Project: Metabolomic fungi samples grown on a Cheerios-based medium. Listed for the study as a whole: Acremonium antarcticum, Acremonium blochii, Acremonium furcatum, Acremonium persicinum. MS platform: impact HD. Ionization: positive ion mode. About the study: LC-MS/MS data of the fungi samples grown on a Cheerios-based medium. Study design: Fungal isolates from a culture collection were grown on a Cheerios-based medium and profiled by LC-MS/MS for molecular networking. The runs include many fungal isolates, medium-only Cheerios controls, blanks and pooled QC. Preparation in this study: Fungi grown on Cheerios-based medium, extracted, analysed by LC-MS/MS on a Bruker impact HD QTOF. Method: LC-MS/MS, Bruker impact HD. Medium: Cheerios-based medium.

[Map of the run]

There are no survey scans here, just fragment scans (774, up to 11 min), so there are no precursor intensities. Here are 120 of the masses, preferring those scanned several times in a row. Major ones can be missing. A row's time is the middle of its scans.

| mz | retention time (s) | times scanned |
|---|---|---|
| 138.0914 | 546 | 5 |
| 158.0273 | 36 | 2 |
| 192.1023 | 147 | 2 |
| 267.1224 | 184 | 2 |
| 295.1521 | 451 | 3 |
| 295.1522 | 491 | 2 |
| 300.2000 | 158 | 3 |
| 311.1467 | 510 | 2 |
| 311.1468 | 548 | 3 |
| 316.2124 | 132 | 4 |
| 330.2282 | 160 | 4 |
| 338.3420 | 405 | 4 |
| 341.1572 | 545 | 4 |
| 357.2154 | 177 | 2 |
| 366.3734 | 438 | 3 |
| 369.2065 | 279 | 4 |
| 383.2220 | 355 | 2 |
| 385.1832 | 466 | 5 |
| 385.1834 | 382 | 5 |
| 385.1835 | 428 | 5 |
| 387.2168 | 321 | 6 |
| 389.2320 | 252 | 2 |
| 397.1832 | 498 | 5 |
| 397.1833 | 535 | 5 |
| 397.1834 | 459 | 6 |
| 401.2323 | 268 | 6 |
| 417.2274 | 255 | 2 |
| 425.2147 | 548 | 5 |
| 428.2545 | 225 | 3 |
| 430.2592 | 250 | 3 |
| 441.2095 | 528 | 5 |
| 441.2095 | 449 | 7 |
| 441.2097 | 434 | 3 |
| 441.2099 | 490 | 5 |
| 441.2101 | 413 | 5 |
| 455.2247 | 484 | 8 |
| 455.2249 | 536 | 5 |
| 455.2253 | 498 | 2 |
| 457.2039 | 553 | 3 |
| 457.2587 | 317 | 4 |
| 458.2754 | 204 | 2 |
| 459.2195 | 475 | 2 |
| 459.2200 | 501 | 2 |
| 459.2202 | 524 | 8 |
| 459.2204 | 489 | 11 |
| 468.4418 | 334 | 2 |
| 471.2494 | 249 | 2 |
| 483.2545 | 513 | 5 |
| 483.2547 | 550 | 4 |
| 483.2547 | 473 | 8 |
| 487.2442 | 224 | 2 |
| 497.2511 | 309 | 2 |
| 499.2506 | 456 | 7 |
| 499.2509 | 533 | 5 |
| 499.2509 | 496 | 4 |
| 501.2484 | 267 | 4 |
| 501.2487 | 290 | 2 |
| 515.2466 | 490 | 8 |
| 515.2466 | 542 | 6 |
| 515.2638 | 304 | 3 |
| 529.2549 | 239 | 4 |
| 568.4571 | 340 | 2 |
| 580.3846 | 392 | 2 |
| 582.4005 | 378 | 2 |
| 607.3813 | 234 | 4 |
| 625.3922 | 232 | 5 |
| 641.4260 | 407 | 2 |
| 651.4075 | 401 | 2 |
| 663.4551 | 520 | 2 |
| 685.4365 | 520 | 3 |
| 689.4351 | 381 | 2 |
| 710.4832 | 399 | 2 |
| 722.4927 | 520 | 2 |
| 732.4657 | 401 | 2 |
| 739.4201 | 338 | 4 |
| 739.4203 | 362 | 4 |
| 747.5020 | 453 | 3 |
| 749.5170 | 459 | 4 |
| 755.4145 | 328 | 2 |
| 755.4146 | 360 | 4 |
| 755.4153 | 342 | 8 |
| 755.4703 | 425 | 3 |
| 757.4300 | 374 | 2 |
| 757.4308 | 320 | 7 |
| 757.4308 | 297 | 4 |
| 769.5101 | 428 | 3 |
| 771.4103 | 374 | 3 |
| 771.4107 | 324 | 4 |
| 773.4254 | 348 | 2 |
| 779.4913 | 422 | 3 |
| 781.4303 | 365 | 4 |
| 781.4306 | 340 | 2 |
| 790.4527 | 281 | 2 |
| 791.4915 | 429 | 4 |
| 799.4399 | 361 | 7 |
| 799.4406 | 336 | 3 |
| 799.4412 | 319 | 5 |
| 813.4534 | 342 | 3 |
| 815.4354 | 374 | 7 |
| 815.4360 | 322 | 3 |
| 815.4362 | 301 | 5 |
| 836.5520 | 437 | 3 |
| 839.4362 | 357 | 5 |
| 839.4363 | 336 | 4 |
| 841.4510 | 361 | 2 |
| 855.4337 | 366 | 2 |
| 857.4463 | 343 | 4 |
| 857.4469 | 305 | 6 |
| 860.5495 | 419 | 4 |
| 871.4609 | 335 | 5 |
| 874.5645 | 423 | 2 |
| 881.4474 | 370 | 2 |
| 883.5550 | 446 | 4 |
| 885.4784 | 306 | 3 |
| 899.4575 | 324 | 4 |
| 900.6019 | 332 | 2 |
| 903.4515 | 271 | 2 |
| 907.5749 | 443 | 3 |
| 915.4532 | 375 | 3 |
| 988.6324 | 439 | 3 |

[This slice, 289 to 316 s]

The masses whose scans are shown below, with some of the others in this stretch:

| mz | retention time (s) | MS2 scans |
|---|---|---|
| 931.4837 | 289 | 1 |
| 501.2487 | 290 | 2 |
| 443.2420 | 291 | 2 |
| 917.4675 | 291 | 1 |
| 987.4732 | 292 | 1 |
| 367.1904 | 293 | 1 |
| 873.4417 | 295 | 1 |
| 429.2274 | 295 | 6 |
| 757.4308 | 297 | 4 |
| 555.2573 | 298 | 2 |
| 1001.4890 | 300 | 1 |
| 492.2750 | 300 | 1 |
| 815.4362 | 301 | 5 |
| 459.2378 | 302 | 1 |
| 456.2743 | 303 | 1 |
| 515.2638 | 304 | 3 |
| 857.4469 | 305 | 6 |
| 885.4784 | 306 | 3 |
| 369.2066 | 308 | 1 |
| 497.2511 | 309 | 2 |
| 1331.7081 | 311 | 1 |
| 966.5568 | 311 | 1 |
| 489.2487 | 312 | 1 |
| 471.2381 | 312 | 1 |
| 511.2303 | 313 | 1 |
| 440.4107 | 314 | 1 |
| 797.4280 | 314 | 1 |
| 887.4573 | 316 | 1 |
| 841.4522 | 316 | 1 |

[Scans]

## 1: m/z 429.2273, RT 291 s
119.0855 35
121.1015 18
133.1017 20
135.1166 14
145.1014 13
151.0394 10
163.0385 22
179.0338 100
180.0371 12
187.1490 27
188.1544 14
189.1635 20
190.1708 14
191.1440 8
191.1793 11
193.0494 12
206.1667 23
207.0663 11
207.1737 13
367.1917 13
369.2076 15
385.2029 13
[M+H]+ of C25H32O6; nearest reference CC(=O)OC1CCC2(C)C(CCC(C)C23Cc2c(O)cc4c(c2O3)COC4=O)C1(C)C, or a close isomer.
Peak formulas, by exact mass:
- 119.0855 = C9H11+
- 121.1015 = C9H13+
- 133.1017 = C10H13+
- 135.1166 = C10H15+
- 145.1014 = C11H13+
- 151.0394 = C8H7O3+
- 163.0385 = C9H7O3+
- 179.0338 = C9H7O4+
- 187.1490 = C14H19+
- 189.1635 = C14H21+
- 191.1793 = C14H23+
- 207.0663 = C11H11O4+
- 369.2076 = C23H29O4+

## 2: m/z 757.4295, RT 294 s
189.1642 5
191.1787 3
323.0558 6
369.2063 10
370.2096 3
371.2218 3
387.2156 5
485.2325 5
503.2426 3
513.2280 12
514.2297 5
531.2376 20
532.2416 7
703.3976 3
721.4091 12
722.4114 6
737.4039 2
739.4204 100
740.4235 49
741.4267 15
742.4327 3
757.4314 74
Tentative composition C46H61O9+. A better scan would help confirm this. Estimated probability 0.52.
Peak formulas, by exact mass:
- 189.1642 = C14H21+
- 323.0558 = C18H11O6+
- 369.2063 = C23H29O4+
- 387.2156 = C23H31O5+
- 485.2325 = C31H33O5+
- 513.2280 = C32H33O6+
- 531.2376 = C32H35O7+
- 721.4091 = C46H57O7+
- 739.4204 = C46H59O8+
- 757.4314 = precursor

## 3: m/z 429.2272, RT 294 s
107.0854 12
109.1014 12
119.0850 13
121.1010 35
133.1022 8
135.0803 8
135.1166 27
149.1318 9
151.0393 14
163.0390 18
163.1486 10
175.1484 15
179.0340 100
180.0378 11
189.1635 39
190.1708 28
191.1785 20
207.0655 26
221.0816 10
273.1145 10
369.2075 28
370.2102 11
Level 3: C25H32O6 | [M+H]+ | CC(=O)OC1CCC2(C)C(CCC(C)C23Cc2c(O)cc4c(c2O3)COC4=O)C1(C)C or isomer. Compound class: Organoheterocyclic compounds > Isocoumarans.
Peak formulas, by exact mass:
- 107.0854 = C8H11+
- 109.1014 = C8H13+
- 119.0850 = C9H11+
- 121.1010 = C9H13+
- 133.1022 = C10H13+
- 135.1166 = C10H15+
- 149.1318 = C11H17+
- 151.0393 = C8H7O3+
- 163.0390 = C9H7O3+
- 163.1486 = C12H19+
- 175.1484 = C13H19+
- 179.0340 = C9H7O4+
- 189.1635 = C14H21+
- 191.1785 = C14H23+
- 207.0655 = C11H11O4+
- 221.0816 = C12H13O4+
- 369.2075 = C23H29O4+

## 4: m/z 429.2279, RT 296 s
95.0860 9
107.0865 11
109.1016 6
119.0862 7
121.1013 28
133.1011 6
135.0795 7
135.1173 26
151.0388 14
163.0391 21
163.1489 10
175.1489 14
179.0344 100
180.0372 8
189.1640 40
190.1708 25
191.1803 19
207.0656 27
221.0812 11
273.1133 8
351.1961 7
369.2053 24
[M+H]+ of C25H32O6; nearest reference CC(=O)OC1CCC2(C)C(CCC(C)C23Cc2c(O)cc4c(c2O3)COC4=O)C1(C)C, or a close isomer.
Peak formulas, by exact mass:
- 95.0860 = C7H11+
- 107.0865 = C8H11+
- 109.1016 = C8H13+
- 119.0862 = C9H11+
- 121.1013 = C9H13+
- 133.1011 = C10H13+
- 135.1173 = C10H15+
- 151.0388 = C8H7O3+
- 163.0391 = C9H7O3+
- 163.1489 = C12H19+
- 175.1489 = C13H19+
- 179.0344 = C9H7O4+
- 189.1640 = C14H21+
- 191.1803 = C14H23+
- 207.0656 = C11H11O4+
- 221.0812 = C12H13O4+
- 273.1133 = C16H17O4+
- 351.1961 = C23H27O3+
- 369.2053 = C23H29O4+

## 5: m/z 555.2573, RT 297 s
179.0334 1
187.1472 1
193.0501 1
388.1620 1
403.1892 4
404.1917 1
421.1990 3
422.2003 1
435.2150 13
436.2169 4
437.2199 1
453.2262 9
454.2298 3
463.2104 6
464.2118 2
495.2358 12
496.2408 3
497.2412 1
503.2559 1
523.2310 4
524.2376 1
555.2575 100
Tentative composition C29H40NaO9+. Estimated probability 0.58.
Peak formulas, by exact mass:
- 179.0334 = C9H7O4+
- 187.1472 = C14H19+
- 193.0501 = C10H9O4+
- 523.2310 = C28H36NaO8+
- 555.2575 = precursor

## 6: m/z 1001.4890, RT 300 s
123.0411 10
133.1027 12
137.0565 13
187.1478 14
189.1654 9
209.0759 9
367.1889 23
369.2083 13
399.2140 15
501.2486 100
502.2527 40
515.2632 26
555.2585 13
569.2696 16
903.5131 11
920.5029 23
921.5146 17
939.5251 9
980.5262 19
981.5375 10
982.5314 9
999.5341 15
Tentative composition C56H73O16+. Estimated probability 0.60.
Peak formulas, by exact mass:
- 187.1478 = C14H19+
- 367.1889 = C23H27O4+
- 369.2083 = C16H33O9+
- 399.2140 = C24H31O5+
- 501.2486 = C28H37O8+
- 515.2632 = C29H39O8+
- 555.2585 = C31H39O9+

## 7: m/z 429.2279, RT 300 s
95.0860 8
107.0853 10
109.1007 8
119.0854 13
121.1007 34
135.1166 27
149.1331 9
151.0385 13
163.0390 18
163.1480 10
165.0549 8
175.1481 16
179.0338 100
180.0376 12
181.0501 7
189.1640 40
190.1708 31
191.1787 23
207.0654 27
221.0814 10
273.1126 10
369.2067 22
Level 3: C25H32O6 | [M+H]+ | CC(=O)OC1CCC2(C)C(CCC(C)C23Cc2c(O)cc4c(c2O3)COC4=O)C1(C)C or isomer.
Peak formulas, by exact mass:
- 95.0860 = C7H11+
- 107.0853 = C8H11+
- 109.1007 = C8H13+
- 119.0854 = C9H11+
- 121.1007 = C9H13+
- 135.1166 = C10H15+
- 149.1331 = C11H17+
- 151.0385 = C8H7O3+
- 163.0390 = C9H7O3+
- 163.1480 = C12H19+
- 165.0549 = C9H9O3+
- 175.1481 = C13H19+
- 179.0338 = C9H7O4+
- 181.0501 = C9H9O4+
- 189.1640 = C14H21+
- 191.1787 = C14H23+
- 207.0654 = C11H11O4+
- 221.0814 = C12H13O4+
- 273.1126 = C16H17O4+
- 369.2067 = C23H29O4+

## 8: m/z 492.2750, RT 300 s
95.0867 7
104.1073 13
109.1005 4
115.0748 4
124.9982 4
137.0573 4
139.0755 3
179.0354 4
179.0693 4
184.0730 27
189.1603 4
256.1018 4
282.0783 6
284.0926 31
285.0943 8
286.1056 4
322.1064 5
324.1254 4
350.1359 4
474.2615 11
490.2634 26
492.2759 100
Mass differences fit H2O to 474.2615. Fragments with one fitting formula: 109.1005 C8H13+, 104.1073 C5H14NO+. No formula scored well. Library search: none.

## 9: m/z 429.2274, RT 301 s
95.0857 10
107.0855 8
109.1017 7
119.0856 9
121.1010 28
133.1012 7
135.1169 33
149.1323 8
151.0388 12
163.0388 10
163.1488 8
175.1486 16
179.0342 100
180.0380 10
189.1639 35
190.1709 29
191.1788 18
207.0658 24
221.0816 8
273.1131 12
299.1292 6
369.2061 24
C25H32O6, [M+H]+: CC(=O)OC1CCC2(C)C(CCC(C)C23Cc2c(O)cc4c(c2O3)COC4=O)C1(C)C or an isomer (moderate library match).
Peak formulas, by exact mass:
- 95.0857 = C7H11+
- 107.0855 = C8H11+
- 109.1017 = C8H13+
- 119.0856 = C9H11+
- 121.1010 = C9H13+
- 133.1012 = C10H13+
- 135.1169 = C10H15+
- 149.1323 = C11H17+
- 151.0388 = C8H7O3+
- 163.0388 = C9H7O3+
- 163.1488 = C12H19+
- 175.1486 = C13H19+
- 179.0342 = C9H7O4+
- 189.1639 = C14H21+
- 191.1788 = C14H23+
- 207.0658 = C11H11O4+
- 221.0816 = C12H13O4+
- 273.1131 = C16H17O4+
- 299.1292 = C18H19O4+
- 369.2061 = C23H29O4+

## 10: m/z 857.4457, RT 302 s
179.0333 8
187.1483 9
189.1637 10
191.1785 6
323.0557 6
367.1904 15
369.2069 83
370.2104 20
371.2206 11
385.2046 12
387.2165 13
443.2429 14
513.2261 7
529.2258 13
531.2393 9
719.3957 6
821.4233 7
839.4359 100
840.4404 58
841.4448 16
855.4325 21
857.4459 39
Tentative composition C50H65O12+. Estimated probability 0.77.
Peak formulas, by exact mass:
- 179.0333 = C9H7O4+
- 187.1483 = C14H19+
- 189.1637 = C14H21+
- 191.1785 = C14H23+
- 323.0557 = C18H11O6+
- 367.1904 = C23H27O4+
- 369.2069 = C23H29O4+
- 371.2206 = C23H31O4+
- 385.2046 = C16H33O10+
- 387.2165 = C23H31O5+
- 443.2429 = C26H35O6+
- 513.2261 = C32H33O6+
- 529.2258 = C25H37O12+
- 821.4233 = C50H61O10+
- 839.4359 = C50H63O11+
- 857.4459 = precursor

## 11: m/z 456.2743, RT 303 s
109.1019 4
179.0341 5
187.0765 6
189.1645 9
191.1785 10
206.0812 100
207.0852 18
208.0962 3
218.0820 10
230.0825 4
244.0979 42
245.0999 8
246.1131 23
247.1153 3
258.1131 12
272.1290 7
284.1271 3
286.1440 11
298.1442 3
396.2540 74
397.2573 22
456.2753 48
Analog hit: Stachybomycin E | CC(=O)OC1CCC2(C)C(CCC(C)C23Cc2c(O)cc4c(c2O3)CNC4=O)C1(C)C | [M+H]+ | delta +28.0313 | +C2H4. (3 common, 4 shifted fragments) So [M+H]+ of C27H37NO5. The link is tentative.
Peak formulas, by exact mass:
- 191.1785 = C14H23+
- 206.0812 = C11H12NO3+
- 218.0820 = C12H12NO3+
- 230.0825 = C13H12NO3+
- 244.0979 = C14H14NO3+
- 246.1131 = C14H16NO3+
- 258.1131 = C15H16NO3+
- 286.1440 = C17H20NO3+
- 396.2540 = C25H34NO3+
- 456.2753 = precursor

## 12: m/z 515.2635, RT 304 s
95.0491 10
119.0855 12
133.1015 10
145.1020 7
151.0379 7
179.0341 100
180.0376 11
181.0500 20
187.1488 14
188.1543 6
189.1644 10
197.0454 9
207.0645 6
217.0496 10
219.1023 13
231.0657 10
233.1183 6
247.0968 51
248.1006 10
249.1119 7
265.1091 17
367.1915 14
Tentative composition C29H39O8+. Estimated probability 0.76.
Peak formulas, by exact mass:
- 95.0491 = C6H7O+
- 119.0855 = C9H11+
- 133.1015 = C10H13+
- 145.1020 = C11H13+
- 151.0379 = C8H7O3+
- 179.0341 = C9H7O4+
- 181.0500 = C9H9O4+
- 187.1488 = C14H19+
- 189.1644 = C14H21+
- 197.0454 = C9H9O5+
- 207.0645 = C11H11O4+
- 217.0496 = C12H9O4+
- 219.1023 = C13H15O3+
- 231.0657 = C13H11O4+
- 233.1183 = C14H17O3+
- 247.0968 = C14H15O4+
- 249.1119 = C14H17O4+
- 367.1915 = C23H27O4+

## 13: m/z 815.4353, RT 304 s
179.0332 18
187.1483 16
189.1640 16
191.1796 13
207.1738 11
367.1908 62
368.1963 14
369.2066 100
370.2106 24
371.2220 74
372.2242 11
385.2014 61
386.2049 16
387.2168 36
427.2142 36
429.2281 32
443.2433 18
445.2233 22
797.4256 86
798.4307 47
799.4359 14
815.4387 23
Ion C48H63O11+, likely [M+H]+ of C48H62O11; structure open. Estimated probability 0.75.
Peak formulas, by exact mass:
- 179.0332 = C9H7O4+
- 187.1483 = C14H19+
- 189.1640 = C14H21+
- 191.1796 = C14H23+
- 207.1738 = C14H23O+
- 367.1908 = C23H27O4+
- 369.2066 = C23H29O4+
- 371.2220 = C23H31O4+
- 385.2014 = C23H29O5+
- 387.2168 = C23H31O5+
- 427.2142 = C18H35O11+
- 429.2281 = C25H33O6+
- 443.2433 = C26H35O6+
- 445.2233 = C25H33O7+
- 797.4256 = C48H61O10+
- 815.4387 = precursor

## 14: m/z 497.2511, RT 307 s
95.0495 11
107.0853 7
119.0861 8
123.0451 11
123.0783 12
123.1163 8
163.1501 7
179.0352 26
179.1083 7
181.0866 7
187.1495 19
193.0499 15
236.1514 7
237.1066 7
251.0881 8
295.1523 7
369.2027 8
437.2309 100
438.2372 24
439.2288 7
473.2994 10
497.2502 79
Tentative composition C27H38NaO7+. Estimated probability 0.63.
Peak formulas, by exact mass:
- 95.0495 = C6H7O+
- 107.0853 = C8H11+
- 119.0861 = C9H11+
- 123.0783 = C6H12NaO+
- 123.1163 = C9H15+
- 181.0866 = C10H13O3+
- 193.0499 = C10H9O4+
- 251.0881 = C11H16NaO5+
- 497.2502 = precursor

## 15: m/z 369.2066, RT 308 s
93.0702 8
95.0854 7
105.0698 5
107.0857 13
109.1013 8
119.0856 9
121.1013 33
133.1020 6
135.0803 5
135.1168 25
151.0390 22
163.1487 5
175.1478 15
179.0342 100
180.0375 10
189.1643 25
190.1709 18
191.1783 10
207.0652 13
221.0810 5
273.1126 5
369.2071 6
Likely Stachybotrane A, CC1CCC2C(C)(C)C(O)CCC2(C)C12Cc1c(O)cc3c(c1O2)COC3=O or a close isomer (C23H30O5, [M+H-H2O]+). Estimated probability 0.75.
Peak formulas, by exact mass:
- 93.0702 = C7H9+
- 95.0854 = C7H11+
- 105.0698 = C8H9+
- 107.0857 = C8H11+
- 109.1013 = C8H13+
- 119.0856 = C9H11+
- 121.1013 = C9H13+
- 133.1020 = C10H13+
- 135.0803 = C9H11O+
- 135.1168 = C10H15+
- 151.0390 = C8H7O3+
- 163.1487 = C12H19+
- 175.1478 = C13H19+
- 179.0342 = C9H7O4+
- 189.1643 = C14H21+
- 191.1783 = C14H23+
- 207.0652 = C11H11O4+
- 221.0810 = C12H13O4+
- 273.1126 = C16H17O4+
- 369.2071 = precursor
Structure candidates for C23H30O5 [M+H-H2O]+, most likely first:
- 37% Stachybotrane A, CC1CCC2C(C)(C)C(O)CCC2(C)C12Cc1c(O)cc3c(c1O2)COC3=O
- 7% Stachartin B, CC1CCC2C(C)(C)C(O)CCC2(C)C12Cc1c(O)cc3c(c1O2)C(=O)OC3
- 6% Stachybotrydial, CC1CCC2C(C)(C)C(O)CCC2(C)C12Cc1c(O)cc(C=O)c(C=O)c1O2
- 50% something else

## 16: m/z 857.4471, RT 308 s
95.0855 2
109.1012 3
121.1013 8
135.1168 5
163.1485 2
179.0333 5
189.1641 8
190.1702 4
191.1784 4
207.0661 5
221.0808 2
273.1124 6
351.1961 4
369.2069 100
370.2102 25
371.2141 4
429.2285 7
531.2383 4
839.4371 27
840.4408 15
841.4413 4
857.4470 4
Composition C50H65O12+; not identified further. Estimated probability 0.92.
Peak formulas, by exact mass:
- 121.1013 = C9H13+
- 135.1168 = C10H15+
- 179.0333 = C9H7O4+
- 189.1641 = C14H21+
- 191.1784 = C14H23+
- 207.0661 = C11H11O4+
- 273.1124 = C16H17O4+
- 351.1961 = C23H27O3+
- 369.2069 = C23H29O4+
- 839.4371 = C50H63O11+
- 857.4470 = precursor

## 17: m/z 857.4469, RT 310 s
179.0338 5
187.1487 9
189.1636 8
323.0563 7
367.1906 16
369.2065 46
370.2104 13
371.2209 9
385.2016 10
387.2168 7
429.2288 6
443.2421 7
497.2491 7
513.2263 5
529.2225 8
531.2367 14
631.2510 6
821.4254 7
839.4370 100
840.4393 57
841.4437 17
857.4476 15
Tentative composition C50H65O12+. Estimated probability 0.77.
Peak formulas, by exact mass:
- 179.0338 = C9H7O4+
- 187.1487 = C14H19+
- 189.1636 = C14H21+
- 323.0563 = C18H11O6+
- 367.1906 = C23H27O4+
- 369.2065 = C23H29O4+
- 371.2209 = C23H31O4+
- 385.2016 = C23H29O5+
- 387.2168 = C23H31O5+
- 443.2421 = C26H35O6+
- 497.2491 = C29H37O7+
- 513.2263 = C32H33O6+
- 531.2367 = C32H35O7+
- 631.2510 = C36H39O10+
- 821.4254 = C50H61O10+
- 839.4370 = C50H63O11+
- 857.4476 = precursor

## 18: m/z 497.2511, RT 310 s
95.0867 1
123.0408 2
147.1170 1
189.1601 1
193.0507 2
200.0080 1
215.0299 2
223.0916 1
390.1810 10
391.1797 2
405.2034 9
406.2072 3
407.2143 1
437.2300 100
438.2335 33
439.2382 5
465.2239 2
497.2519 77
Ion C27H38NaO7+, likely [M+Na]+ of C27H38O7; structure open. Estimated probability 0.95.

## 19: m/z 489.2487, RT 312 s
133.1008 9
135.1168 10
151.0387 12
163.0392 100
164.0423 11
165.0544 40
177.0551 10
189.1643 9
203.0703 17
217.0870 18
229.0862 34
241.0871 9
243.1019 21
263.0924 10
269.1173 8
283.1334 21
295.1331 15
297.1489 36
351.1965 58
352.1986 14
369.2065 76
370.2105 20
Ion C27H37O8+, likely [M+H]+ of C27H36O8; structure open. Estimated probability 0.77.
Peak formulas, by exact mass:
- 133.1008 = C10H13+
- 135.1168 = C10H15+
- 151.0387 = C8H7O3+
- 163.0392 = C9H7O3+
- 165.0544 = C9H9O3+
- 177.0551 = C10H9O3+
- 189.1643 = C14H21+
- 203.0703 = C12H11O3+
- 217.0870 = C13H13O3+
- 229.0862 = C14H13O3+
- 241.0871 = C15H13O3+
- 243.1019 = C15H15O3+
- 263.0924 = C14H15O5+
- 269.1173 = C17H17O3+
- 283.1334 = C18H19O3+
- 295.1331 = C19H19O3+
- 297.1489 = C19H21O3+
- 351.1965 = C23H27O3+
- 369.2065 = C23H29O4+

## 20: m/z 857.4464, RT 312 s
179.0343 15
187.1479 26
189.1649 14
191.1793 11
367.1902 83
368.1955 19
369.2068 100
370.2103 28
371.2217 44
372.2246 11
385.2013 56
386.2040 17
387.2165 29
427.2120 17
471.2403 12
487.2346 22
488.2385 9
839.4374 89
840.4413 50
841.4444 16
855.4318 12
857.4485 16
Tentative composition C50H65O12+. Estimated probability 0.77.
Peak formulas, by exact mass:
- 179.0343 = C9H7O4+
- 187.1479 = C14H19+
- 191.1793 = C14H23+
- 367.1902 = C23H27O4+
- 369.2068 = C23H29O4+
- 371.2217 = C23H31O4+
- 385.2013 = C23H29O5+
- 387.2165 = C23H31O5+
- 427.2120 = C25H31O6+
- 487.2346 = C27H35O8+
- 839.4374 = C50H63O11+
- 857.4485 = precursor

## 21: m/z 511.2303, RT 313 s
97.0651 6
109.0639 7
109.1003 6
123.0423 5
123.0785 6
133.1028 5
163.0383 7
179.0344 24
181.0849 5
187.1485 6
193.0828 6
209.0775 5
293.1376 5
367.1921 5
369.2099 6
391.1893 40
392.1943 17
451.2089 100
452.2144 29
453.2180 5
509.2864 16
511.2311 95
Comes out with scan 19, and together they fit one molecule, C27H36O8, as [M+H]+ there and [M+Na]+ here. So this ion is probably C27H36NaO8+.
Peak formulas, by exact mass:
- 97.0651 = C6H9O+
- 109.0639 = C7H9O+
- 109.1003 = C8H13+
- 123.0785 = C6H12NaO+
- 163.0383 = C9H7O3+
- 179.0344 = C9H7O4+
- 181.0849 = C10H13O3+
- 187.1485 = C14H19+
- 193.0828 = C9H14NaO3+
- 209.0775 = C9H14NaO4+
- 367.1921 = C23H27O4+
- 451.2089 = C25H32NaO6+

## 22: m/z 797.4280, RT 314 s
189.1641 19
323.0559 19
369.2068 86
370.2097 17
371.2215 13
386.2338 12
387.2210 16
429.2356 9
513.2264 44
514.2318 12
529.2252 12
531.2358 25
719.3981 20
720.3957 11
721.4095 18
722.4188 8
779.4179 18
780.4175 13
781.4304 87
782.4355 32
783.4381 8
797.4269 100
Tentative composition C48H61O10+. This ion alone may not settle the call. Estimated probability 0.72.
Peak formulas, by exact mass:
- 189.1641 = C14H21+
- 323.0559 = C18H11O6+
- 369.2068 = C23H29O4+
- 371.2215 = C23H31O4+
- 387.2210 = C16H35O10+
- 513.2264 = C32H33O6+
- 529.2252 = C32H33O7+
- 531.2358 = C32H35O7+
- 719.3981 = C46H55O7+
- 721.4095 = C46H57O7+
- 779.4179 = C48H59O9+
- 797.4269 = precursor

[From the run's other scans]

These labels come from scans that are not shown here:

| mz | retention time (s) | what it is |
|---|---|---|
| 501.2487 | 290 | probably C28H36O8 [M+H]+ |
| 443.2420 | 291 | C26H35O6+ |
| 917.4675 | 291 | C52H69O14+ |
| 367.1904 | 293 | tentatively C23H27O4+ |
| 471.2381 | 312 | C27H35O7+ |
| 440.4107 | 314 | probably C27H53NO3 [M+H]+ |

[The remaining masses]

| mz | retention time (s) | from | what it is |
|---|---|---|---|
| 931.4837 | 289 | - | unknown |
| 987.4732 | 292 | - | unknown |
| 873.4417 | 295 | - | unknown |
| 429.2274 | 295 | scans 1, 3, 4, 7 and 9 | tentatively CC(=O)OC1CCC2(C)C(CCC(C)C23Cc2c(O)cc4c(c2O3)COC4=O)C1(C)C or an isomer, C25H32O6 [M+H]+ |
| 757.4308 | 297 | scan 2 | tentatively C46H61O9+ |
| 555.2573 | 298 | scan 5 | tentatively C29H40NaO9+ |
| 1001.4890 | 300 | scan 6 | tentatively C56H73O16+ |
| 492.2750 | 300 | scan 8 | unknown |
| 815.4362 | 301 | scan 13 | probably C48H62O11 [M+H]+ |
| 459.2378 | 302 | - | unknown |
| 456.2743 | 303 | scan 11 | probably C27H37NO5 [M+H]+ |
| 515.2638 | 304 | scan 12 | tentatively C29H39O8+ |
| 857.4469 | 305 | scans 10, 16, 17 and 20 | tentatively C50H65O12+ |
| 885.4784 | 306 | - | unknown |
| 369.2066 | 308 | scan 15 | likely Stachybotrane A or an isomer, C23H30O5 [M+H-H2O]+ |
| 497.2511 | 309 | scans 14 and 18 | probably C27H38O7 [M+Na]+ |
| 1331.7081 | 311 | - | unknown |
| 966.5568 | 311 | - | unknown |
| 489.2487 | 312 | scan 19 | probably C27H36O8 [M+H]+ |
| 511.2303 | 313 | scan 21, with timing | probably [M+Na]+ of the molecule that gives 489.2487 (C27H36O8) |
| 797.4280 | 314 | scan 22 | tentatively C48H61O10+ |
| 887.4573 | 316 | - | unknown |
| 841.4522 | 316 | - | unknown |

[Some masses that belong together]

- At 312 s, 2 masses probably come from one molecule, C27H36O8: 489.2487 [M+H]+ and 511.2303 [M+Na]+.